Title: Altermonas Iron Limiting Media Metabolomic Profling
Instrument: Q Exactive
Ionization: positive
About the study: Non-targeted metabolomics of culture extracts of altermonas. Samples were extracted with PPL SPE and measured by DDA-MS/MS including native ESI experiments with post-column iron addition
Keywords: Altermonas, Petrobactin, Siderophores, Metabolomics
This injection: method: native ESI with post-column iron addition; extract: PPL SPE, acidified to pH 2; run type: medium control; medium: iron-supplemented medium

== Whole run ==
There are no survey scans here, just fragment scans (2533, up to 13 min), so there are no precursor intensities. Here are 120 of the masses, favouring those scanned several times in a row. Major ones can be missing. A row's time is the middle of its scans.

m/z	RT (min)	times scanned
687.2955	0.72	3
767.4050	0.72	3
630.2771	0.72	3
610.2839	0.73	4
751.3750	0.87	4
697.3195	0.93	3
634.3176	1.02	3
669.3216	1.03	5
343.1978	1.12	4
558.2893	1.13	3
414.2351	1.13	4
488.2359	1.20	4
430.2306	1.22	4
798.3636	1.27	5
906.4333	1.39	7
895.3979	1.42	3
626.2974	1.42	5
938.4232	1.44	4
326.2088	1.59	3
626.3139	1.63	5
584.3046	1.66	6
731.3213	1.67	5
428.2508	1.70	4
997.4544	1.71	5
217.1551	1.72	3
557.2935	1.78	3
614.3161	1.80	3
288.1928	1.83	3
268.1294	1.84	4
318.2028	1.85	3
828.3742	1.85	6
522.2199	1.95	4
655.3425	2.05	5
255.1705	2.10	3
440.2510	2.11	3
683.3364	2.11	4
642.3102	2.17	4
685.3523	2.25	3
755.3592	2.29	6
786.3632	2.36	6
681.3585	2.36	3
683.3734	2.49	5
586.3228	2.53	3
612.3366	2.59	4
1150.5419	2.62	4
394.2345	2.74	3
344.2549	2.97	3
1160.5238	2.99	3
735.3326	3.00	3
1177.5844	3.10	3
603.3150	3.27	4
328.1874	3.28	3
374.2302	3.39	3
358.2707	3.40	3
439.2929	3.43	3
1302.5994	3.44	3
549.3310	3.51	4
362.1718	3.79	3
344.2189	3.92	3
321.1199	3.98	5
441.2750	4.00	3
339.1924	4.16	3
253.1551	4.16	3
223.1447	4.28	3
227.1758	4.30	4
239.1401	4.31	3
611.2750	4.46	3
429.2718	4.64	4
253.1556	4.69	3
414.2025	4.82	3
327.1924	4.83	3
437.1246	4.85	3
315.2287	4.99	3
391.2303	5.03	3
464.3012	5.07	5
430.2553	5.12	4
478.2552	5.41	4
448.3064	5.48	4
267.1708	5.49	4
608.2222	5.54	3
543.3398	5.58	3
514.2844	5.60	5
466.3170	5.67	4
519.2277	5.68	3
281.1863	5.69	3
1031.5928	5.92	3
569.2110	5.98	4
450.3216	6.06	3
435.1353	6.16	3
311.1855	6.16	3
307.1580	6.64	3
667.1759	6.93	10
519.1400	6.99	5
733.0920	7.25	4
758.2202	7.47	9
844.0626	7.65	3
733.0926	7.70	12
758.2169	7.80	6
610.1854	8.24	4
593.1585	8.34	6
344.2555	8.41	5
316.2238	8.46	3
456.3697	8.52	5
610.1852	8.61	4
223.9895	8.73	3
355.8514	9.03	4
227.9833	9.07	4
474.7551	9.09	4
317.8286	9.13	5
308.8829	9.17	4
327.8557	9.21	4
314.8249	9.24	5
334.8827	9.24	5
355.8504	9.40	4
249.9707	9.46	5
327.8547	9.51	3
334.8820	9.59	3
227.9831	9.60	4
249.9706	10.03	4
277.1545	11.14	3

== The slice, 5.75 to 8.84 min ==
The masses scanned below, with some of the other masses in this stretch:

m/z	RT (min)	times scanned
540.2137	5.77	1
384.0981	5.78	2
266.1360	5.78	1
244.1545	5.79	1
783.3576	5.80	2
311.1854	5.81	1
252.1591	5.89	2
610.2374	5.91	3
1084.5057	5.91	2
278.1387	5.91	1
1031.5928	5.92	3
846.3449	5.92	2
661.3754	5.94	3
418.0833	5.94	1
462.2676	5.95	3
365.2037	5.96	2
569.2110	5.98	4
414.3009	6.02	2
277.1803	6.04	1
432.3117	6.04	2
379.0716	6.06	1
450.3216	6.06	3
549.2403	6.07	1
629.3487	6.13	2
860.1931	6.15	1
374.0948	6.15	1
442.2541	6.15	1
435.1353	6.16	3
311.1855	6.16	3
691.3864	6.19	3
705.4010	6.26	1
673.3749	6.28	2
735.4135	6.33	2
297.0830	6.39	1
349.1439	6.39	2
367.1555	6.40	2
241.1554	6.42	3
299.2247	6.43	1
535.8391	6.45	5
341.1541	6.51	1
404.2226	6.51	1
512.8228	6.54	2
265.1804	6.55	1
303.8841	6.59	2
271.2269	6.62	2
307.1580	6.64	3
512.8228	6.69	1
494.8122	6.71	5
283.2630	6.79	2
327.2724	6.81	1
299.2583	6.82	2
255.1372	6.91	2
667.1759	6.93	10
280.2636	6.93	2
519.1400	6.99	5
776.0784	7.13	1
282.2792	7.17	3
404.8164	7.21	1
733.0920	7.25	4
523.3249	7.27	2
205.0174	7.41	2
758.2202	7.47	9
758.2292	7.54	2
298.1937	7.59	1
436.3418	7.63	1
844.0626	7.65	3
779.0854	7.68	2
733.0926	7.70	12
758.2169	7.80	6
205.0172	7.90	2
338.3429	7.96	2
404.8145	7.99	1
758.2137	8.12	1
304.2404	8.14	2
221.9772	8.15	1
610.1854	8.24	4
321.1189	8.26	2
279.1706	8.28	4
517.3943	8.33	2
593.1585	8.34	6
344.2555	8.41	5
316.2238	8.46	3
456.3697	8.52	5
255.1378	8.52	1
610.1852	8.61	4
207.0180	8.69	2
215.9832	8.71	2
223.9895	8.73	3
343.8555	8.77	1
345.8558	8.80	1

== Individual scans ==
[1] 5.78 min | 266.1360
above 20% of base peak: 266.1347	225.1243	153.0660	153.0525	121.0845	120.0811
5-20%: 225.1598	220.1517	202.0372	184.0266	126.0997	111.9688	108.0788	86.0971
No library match. No confident formula. Fragments with one fitting formula: 86.0971 C5H12N+. Commonly read as 86.0971 (leucine or isoleucine immonium), though other structures fit.

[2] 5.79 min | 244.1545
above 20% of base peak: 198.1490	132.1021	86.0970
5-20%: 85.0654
The ion is C12H22NO4+.
Peak assignments: 198.1490: C11H20NO2+; 132.1021: C6H14NO2+; 86.0970: C5H12N+; 85.0654: C5H9O+

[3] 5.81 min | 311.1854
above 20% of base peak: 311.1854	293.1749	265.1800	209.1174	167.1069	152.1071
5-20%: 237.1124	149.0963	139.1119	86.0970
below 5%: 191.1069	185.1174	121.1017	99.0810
Best ion formula, uncertain: C17H27O5+. The call may need more than this one scan.
Peak assignments: 311.1854: C17H27O5+ (precursor); 293.1749: C17H25O4+; 265.1800: C16H25O3+; 237.1124: C13H17O4+; 209.1174: C12H17O3+; 191.1069: C12H15O2+; 185.1174: C10H17O3+; 167.1069: C10H15O2+; 149.0963: C10H13O+; 139.1119: C9H15O+; 121.1017: C9H13+; 99.0810: C6H11O+

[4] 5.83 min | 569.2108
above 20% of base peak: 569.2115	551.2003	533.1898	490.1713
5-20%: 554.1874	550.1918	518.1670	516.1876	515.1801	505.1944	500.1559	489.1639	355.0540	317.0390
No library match. Ranked ion formulas (unconfirmed): C27H34N2NaO10+, score 0.75. Top candidate: [M+Na]+ of C27H34N2O10. Assuming C27H34N2NaO10+: peaks explained: 551.2003 C27H32N2NaO9+, 516.1876 C26H30NO10+, 505.1944 C26H30N2NaO7+, 500.1559 C25H26NO10+, 355.0540 C15H12N2NaO7+, 317.0390 C12H10N2NaO7+. Precursor loses H2O to 551.2003, 2 H2O to 533.1898, 3 H2O to 515.1801, CH2O2 + H2O to 505.1944.

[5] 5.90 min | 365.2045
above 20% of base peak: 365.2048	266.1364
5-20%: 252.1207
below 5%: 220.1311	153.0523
Ion C17H30N2NaO5+, likely [M+Na]+ of C17H30N2O5; structure open.
Possible structures for C17H30N2O5 [M+Na]+ (probability): 0.10 CC(C)CC(=O)C(=O)NC(CC(C)C)C(=O)NC(C(=O)O)C(C)C (in silico); 0.06 CCC(C)C(NC(=O)C(=O)CC(C)C)C(=O)NC(C(=O)O)C(C)C (in silico); 0.84 other
Peak assignments: 365.2048: C17H30N2NaO5+ (precursor); 266.1364: C12H21NNaO4+; 252.1207: C11H19NNaO4+; 220.1311: C11H19NNaO2+; 153.0523: C6H10NaO3+

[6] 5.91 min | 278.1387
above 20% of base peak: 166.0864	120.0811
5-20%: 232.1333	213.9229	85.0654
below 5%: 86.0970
Ion C15H20NO4+, likely [M+H]+ of C15H19NO4; structure open.
Possible structures for C15H19NO4 [M+H]+ (probability): 0.15 CC(C)CC(=O)C(=O)NC(Cc1ccccc1)C(=O)O (in silico); 0.03 CCC(C)C(=O)C(=O)NC(Cc1ccccc1)C(=O)O (in silico); 0.82 other
Peak assignments: 232.1333: C14H18NO2+; 166.0864: C9H12NO2+; 120.0811: C8H10N+; 86.0970: C5H12N+; 85.0654: C5H9O+

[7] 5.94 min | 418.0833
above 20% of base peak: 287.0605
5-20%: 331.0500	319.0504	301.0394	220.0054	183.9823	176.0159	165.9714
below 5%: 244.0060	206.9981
Likely iron adduct ion: FeC18H22N2O6+. This scan alone may not settle the call.

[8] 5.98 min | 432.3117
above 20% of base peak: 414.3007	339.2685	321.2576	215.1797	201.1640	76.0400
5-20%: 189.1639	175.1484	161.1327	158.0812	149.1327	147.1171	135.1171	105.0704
Level 2: Glycoursodeoxycholic acid | C26H43NO5 | [M+H-H2O]+ | CC(CCC(=O)NCC(=O)O)C1CCC2C3C(O)CC4CC(O)CCC4(C)C3CCC12C No standard was run, so an isomer is possible.
Peak assignments: 414.3007: C26H40NO3+; 339.2685: C24H35O+; 321.2576: C24H33+; 215.1797: C16H23+; 201.1640: C15H21+; 189.1639: C14H21+; 175.1484: C13H19+; 161.1327: C12H17+; 158.0812: C7H12NO3+; 149.1327: C11H17+; 147.1171: C11H15+; 135.1171: C10H15+; 105.0704: C8H9+; 76.0400: C2H6NO2+

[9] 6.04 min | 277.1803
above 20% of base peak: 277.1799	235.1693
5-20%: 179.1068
The ion is C17H25O3+.
Peak assignments: 277.1799: C17H25O3+ (precursor); 235.1693: C15H23O2+; 179.1068: C11H15O2+

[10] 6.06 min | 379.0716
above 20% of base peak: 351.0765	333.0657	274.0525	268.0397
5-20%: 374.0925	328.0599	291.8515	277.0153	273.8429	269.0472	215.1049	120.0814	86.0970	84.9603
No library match. Ranked ion formulas (unconfirmed): C15H15N4O6S+, score 0.60. Top candidate: [M+H]+ of C15H14N4O6S. Assuming C15H15N4O6S+: assigned product ions: 351.0765 C14H15N4O5S+, 333.0657 C14H13N4O4S+, 268.0397 C10H10N3O4S+, 120.0814 C8H10N+. Precursor loses CO to 351.0765, CH2O2 to 333.0657.

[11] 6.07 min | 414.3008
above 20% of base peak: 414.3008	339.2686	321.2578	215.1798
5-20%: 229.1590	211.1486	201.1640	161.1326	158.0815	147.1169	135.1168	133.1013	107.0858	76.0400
Elutes with scan 8, and the two masses fit one molecule, C26H43NO5, as [M+H-H2O]+ there and [M+H-2H2O]+ here. So this ion is probably C26H40NO3+.
Peak assignments: 414.3008: C26H40NO3+ (precursor); 339.2686: C24H35O+; 321.2578: C24H33+; 229.1590: C16H21O+; 215.1798: C16H23+; 211.1486: C16H19+; 201.1640: C15H21+; 161.1326: C12H17+; 158.0815: C7H12NO3+; 147.1169: C11H15+; 135.1168: C10H15+; 133.1013: C10H13+; 107.0858: C8H11+; 76.0400: C2H6NO2+

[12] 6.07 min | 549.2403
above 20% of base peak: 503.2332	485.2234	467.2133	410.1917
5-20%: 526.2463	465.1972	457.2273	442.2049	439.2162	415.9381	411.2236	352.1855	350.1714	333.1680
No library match. No confident formula. Precursor loses CH2O2 to 503.2332, CH2O2 + H2O to 485.2234.

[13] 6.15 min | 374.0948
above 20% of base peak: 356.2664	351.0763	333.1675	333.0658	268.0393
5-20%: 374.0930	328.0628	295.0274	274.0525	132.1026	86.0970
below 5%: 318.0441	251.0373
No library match. No confident formula. Fragments with one fitting formula: 132.1026 C6H14NO2+, 86.0970 C5H12N+.

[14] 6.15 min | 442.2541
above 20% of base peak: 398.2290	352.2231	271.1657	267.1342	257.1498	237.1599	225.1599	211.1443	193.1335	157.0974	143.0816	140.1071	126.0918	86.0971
The ion is C21H36N3O7+.
Peak assignments: 398.2290: C19H32N3O6+; 352.2231: C18H30N3O4+; 271.1657: C13H23N2O4+; 267.1342: C13H19N2O4+; 257.1498: C12H21N2O4+; 237.1599: C13H21N2O2+; 225.1599: C12H21N2O2+; 211.1443: C11H19N2O2+; 193.1335: C11H17N2O+; 157.0974: C7H13N2O2+; 143.0816: C6H11N2O2+; 140.1071: C8H14NO+; 126.0918: C7H12NO+; 86.0971: C5H12N+

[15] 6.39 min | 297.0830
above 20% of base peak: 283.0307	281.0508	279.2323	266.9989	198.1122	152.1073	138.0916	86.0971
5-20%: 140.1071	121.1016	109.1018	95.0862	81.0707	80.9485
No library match. No confident formula. Fragments with one fitting formula: 140.1071 C8H14NO+, 138.0916 C8H12NO+, 95.0862 C7H11+, 86.0971 C5H12N+, 81.0707 C6H9+. Commonly read as 86.0971 (leucine or isoleucine immonium), though other structures fit.

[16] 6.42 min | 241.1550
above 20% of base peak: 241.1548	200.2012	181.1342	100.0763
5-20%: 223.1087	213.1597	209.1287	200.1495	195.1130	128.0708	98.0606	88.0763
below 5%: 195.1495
Ion C12H21N2O3+, likely [M+H]+ of C12H20N2O3; structure open.

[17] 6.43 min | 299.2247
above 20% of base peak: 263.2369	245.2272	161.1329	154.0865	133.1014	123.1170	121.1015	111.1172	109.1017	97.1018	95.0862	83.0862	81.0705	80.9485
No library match. No confident formula. Fragments with one fitting formula: 123.1170 C9H15+, 121.1015 C9H13+, 111.1172 C8H15+, 109.1017 C8H13+, 97.1018 C7H13+, 95.0862 C7H11+, 83.0862 C6H11+, 81.0705 C6H9+.

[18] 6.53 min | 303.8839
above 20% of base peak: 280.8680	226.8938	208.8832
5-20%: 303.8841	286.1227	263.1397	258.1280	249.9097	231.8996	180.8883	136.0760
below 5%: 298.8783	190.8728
Reads as inorganic or metal-containing ion.

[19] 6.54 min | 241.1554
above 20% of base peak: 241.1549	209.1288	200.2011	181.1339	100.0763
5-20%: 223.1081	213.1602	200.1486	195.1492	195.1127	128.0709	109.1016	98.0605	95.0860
Ion C12H21N2O3+, likely [M+H]+ of C12H20N2O3; structure open.
Possible structures for C12H20N2O3 [M+H]+ (probability): 0.13 Methylcordysinin A, COC1CCC2C(=O)NC(CC(C)C)C(=O)N12; 0.12 Gallaecimonamide B, COC12CCCN1C(=O)C(CC(C)C)NC2=O; 0.75 other
Peak assignments: 241.1549: C12H21N2O3+ (precursor); 213.1602: C11H21N2O2+; 209.1288: C11H17N2O2+; 195.1492: C11H19N2O+; 195.1127: C10H15N2O2+; 181.1339: C10H17N2O+; 128.0709: C6H10NO2+; 109.1016: C8H13+; 100.0763: C5H10NO+; 98.0605: C5H8NO+; 95.0860: C7H11+

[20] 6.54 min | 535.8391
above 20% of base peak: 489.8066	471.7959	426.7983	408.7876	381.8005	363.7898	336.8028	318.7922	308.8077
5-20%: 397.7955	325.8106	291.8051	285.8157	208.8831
Reads as inorganic or metal-containing ion.

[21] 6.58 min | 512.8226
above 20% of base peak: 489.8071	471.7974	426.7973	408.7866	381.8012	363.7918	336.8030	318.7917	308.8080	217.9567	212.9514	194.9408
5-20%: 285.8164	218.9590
Reads as inorganic or metal-containing ion.

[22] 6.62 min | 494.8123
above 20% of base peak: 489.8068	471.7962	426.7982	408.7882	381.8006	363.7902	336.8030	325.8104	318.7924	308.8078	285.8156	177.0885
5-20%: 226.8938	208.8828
Reads as inorganic or metal-containing ion.

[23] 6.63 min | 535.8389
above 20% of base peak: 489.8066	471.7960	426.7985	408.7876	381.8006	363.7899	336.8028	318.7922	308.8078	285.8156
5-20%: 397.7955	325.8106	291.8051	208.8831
Reads as inorganic or metal-containing ion.

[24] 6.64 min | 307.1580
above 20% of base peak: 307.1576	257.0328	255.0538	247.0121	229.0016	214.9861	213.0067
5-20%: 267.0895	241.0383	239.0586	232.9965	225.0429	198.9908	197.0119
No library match. No confident formula.

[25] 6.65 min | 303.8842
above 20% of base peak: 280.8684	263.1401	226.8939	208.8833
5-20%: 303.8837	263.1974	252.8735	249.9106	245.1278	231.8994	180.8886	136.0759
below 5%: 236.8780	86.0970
Reads as inorganic or metal-containing ion. This scan alone may not settle the call.

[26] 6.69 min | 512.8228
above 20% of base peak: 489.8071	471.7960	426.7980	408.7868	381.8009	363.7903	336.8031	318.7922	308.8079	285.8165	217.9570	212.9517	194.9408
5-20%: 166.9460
Reads as inorganic or metal-containing ion.

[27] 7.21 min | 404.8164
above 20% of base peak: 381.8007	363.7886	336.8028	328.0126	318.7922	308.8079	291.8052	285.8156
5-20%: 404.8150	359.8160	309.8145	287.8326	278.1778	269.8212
Reads as inorganic or metal-containing ion.

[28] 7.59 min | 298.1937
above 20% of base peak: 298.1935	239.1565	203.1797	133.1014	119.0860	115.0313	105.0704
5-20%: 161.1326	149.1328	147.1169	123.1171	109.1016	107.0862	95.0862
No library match. No confident formula. Fragments with one fitting formula: 161.1326 C12H17+, 149.1328 C11H17+, 147.1169 C11H15+, 133.1014 C10H13+, 123.1171 C9H15+, 119.0860 C9H11+, 109.1016 C8H13+, 107.0862 C8H11+, 105.0704 C8H9+, 95.0862 C7H11+.

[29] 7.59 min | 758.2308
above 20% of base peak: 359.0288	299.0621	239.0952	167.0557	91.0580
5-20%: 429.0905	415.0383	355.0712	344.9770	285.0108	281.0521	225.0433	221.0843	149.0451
Reads as siloxane background ion.

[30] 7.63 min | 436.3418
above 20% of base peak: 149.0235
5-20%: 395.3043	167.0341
Ion C26H46NO4+, likely [M+NH4]+ of C26H42O4; structure open.
Possible structures for C26H42O4 [M+NH4]+ (probability): 0.10 Dinonyl phthalate, CCCCCCCCCOC(=O)c1ccccc1C(=O)OCCCCCCCCC; 0.03 dinonan-2-yl benzene-1,3-dicarboxylate, CCCCCCCC(C)OC(=O)c1cccc(C(=O)OC(C)CCCCCCC)c1; 0.03 Di(2,6-dimethyl-4-heptyl) phthalate, CC(C)CC(CC(C)C)OC(=O)c1ccccc1C(=O)OC(CC(C)C)CC(C)C; 0.84 other
Peak assignments: 395.3043: C23H41NO4+•; 167.0341: C8H7O4+; 149.0235: C8H5O3+

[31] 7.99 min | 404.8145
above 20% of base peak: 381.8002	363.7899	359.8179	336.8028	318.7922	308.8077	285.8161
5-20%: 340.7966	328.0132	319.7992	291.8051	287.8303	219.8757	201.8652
Reads as inorganic or metal-containing ion.

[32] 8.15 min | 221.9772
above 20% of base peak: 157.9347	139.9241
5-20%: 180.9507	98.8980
Reads as inorganic or metal-containing ion.

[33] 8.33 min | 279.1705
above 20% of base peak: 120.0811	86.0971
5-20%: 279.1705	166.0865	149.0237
[M+H]+ of C15H22N2O3; probably H-Leu-Phe-OH, CC(C)CC(N)C(=O)NC(Cc1ccccc1)C(=O)O or a near isomer.
Possible structures for C15H22N2O3 [M+H]+ (probability): 0.31 H-Leu-Phe-OH, CC(C)CC(N)C(=O)NC(Cc1ccccc1)C(=O)O; 0.06 H-Ile-Phe, CCC(C)C(N)C(=O)NC(Cc1ccccc1)C(=O)O; 0.63 other
Peak assignments: 279.1705: C15H23N2O3+ (precursor); 166.0865: C9H12NO2+; 149.0237: C8H5O3+; 120.0811: C8H10N+; 86.0971: C5H12N+

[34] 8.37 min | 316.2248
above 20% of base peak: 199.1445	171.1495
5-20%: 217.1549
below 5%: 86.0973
Tentatively CC(C)C(N)C(=O)NC(C(=O)NC(C(=O)O)C(C)C)C(C)C or a related isomer (C15H29N3O4, [M+H]+).
Possible structures for C15H29N3O4 [M+H]+ (probability): 0.42 CC(C)C(N)C(=O)NC(C(=O)NC(C(=O)O)C(C)C)C(C)C; 0.58 other
Peak assignments: 217.1549: C10H21N2O3+; 199.1445: C10H19N2O2+; 171.1495: C9H19N2O+; 86.0973: C5H12N+

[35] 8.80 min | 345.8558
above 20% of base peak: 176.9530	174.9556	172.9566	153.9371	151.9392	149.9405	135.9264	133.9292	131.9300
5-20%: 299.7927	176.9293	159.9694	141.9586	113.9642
Reads as inorganic or metal-containing ion.

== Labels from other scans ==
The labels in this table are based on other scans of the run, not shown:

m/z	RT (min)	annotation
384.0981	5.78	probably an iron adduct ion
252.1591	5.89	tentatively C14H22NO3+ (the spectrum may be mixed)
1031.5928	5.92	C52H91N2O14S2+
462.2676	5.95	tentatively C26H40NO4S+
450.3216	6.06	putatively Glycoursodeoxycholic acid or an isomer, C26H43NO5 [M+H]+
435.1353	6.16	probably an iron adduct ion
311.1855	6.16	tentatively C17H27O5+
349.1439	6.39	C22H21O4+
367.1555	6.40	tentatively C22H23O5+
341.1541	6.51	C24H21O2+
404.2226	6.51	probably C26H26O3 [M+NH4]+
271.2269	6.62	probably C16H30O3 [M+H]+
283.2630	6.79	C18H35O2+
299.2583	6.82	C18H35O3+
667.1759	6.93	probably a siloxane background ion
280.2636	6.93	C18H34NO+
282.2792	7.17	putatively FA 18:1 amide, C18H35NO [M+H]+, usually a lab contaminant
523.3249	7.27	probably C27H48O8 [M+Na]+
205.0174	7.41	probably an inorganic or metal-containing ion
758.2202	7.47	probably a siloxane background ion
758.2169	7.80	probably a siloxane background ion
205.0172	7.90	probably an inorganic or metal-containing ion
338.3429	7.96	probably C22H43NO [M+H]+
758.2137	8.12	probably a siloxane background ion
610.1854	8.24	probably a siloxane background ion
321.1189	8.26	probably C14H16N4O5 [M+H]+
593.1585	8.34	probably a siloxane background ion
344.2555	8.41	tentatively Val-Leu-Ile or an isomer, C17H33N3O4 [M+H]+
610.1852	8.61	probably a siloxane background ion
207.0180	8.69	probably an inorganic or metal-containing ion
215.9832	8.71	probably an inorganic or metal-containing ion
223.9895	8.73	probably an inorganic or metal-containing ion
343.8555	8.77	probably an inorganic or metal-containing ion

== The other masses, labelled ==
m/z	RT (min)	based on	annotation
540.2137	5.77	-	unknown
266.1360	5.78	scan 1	unknown
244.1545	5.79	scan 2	C12H22NO4+
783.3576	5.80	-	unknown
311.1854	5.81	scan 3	tentatively C17H27O5+
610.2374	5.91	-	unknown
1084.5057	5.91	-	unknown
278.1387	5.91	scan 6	probably C15H19NO4 [M+H]+
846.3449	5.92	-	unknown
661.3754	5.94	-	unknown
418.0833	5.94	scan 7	probably an iron adduct ion
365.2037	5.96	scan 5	probably C17H30N2O5 [M+Na]+
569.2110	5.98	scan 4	unknown
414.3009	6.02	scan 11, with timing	probably [M+H-2H2O]+ of the molecule that gives 450.3216 (putatively Glycoursodeoxycholic acid or an isomer)
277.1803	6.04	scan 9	C17H25O3+
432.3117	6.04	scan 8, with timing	probably [M+H-H2O]+ of the molecule that gives 450.3216 (putatively Glycoursodeoxycholic acid or an isomer)
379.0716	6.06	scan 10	unknown
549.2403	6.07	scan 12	unknown
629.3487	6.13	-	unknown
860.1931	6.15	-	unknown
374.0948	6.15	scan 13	unknown
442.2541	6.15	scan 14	C21H36N3O7+
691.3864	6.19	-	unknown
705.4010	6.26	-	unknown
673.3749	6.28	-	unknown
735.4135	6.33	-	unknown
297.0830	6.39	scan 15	unknown
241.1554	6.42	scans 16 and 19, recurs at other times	probably C12H20N2O3 [M+H]+ (perhaps background, or a peak's tail)
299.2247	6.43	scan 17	unknown
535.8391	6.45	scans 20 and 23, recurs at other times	probably an inorganic or metal-containing ion (perhaps background, or a peak's tail)
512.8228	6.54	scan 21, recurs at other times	probably an inorganic or metal-containing ion (perhaps background, or a peak's tail)
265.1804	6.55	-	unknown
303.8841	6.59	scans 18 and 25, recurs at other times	probably an inorganic or metal-containing ion (perhaps background, or a peak's tail)
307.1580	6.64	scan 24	unknown
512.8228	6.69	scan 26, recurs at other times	probably an inorganic or metal-containing ion (perhaps background, or a peak's tail)
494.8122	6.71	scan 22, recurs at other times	probably an inorganic or metal-containing ion (perhaps background, or a peak's tail)
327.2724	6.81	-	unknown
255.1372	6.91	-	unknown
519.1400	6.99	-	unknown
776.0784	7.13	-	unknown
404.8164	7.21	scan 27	probably an inorganic or metal-containing ion
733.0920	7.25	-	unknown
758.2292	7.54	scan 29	probably a siloxane background ion
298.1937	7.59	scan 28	unknown
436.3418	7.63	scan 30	probably C26H42O4 [M+NH4]+
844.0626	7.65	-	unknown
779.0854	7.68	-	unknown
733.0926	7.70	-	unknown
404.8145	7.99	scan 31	probably an inorganic or metal-containing ion
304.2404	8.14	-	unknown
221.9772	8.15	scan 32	probably an inorganic or metal-containing ion
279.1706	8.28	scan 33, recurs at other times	likely H-Leu-Phe-OH or an isomer, C15H22N2O3 [M+H]+ (perhaps background, or a peak's tail)
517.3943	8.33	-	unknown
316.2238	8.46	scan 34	tentatively CC(C)C(N)C(=O)NC(C(=O)NC(C(=O)O)C(C)C)C(C)C or an isomer, C15H29N3O4 [M+H]+
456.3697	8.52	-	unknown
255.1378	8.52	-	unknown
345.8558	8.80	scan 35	probably an inorganic or metal-containing ion

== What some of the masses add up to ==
- At 6.06 min, 3 masses probably come from one molecule, putatively Glycoursodeoxycholic acid or an isomer (C26H43NO5): 450.3216 [M+H]+, 432.3117 [M+H-H2O]+ and 414.3009 [M+H-2H2O]+.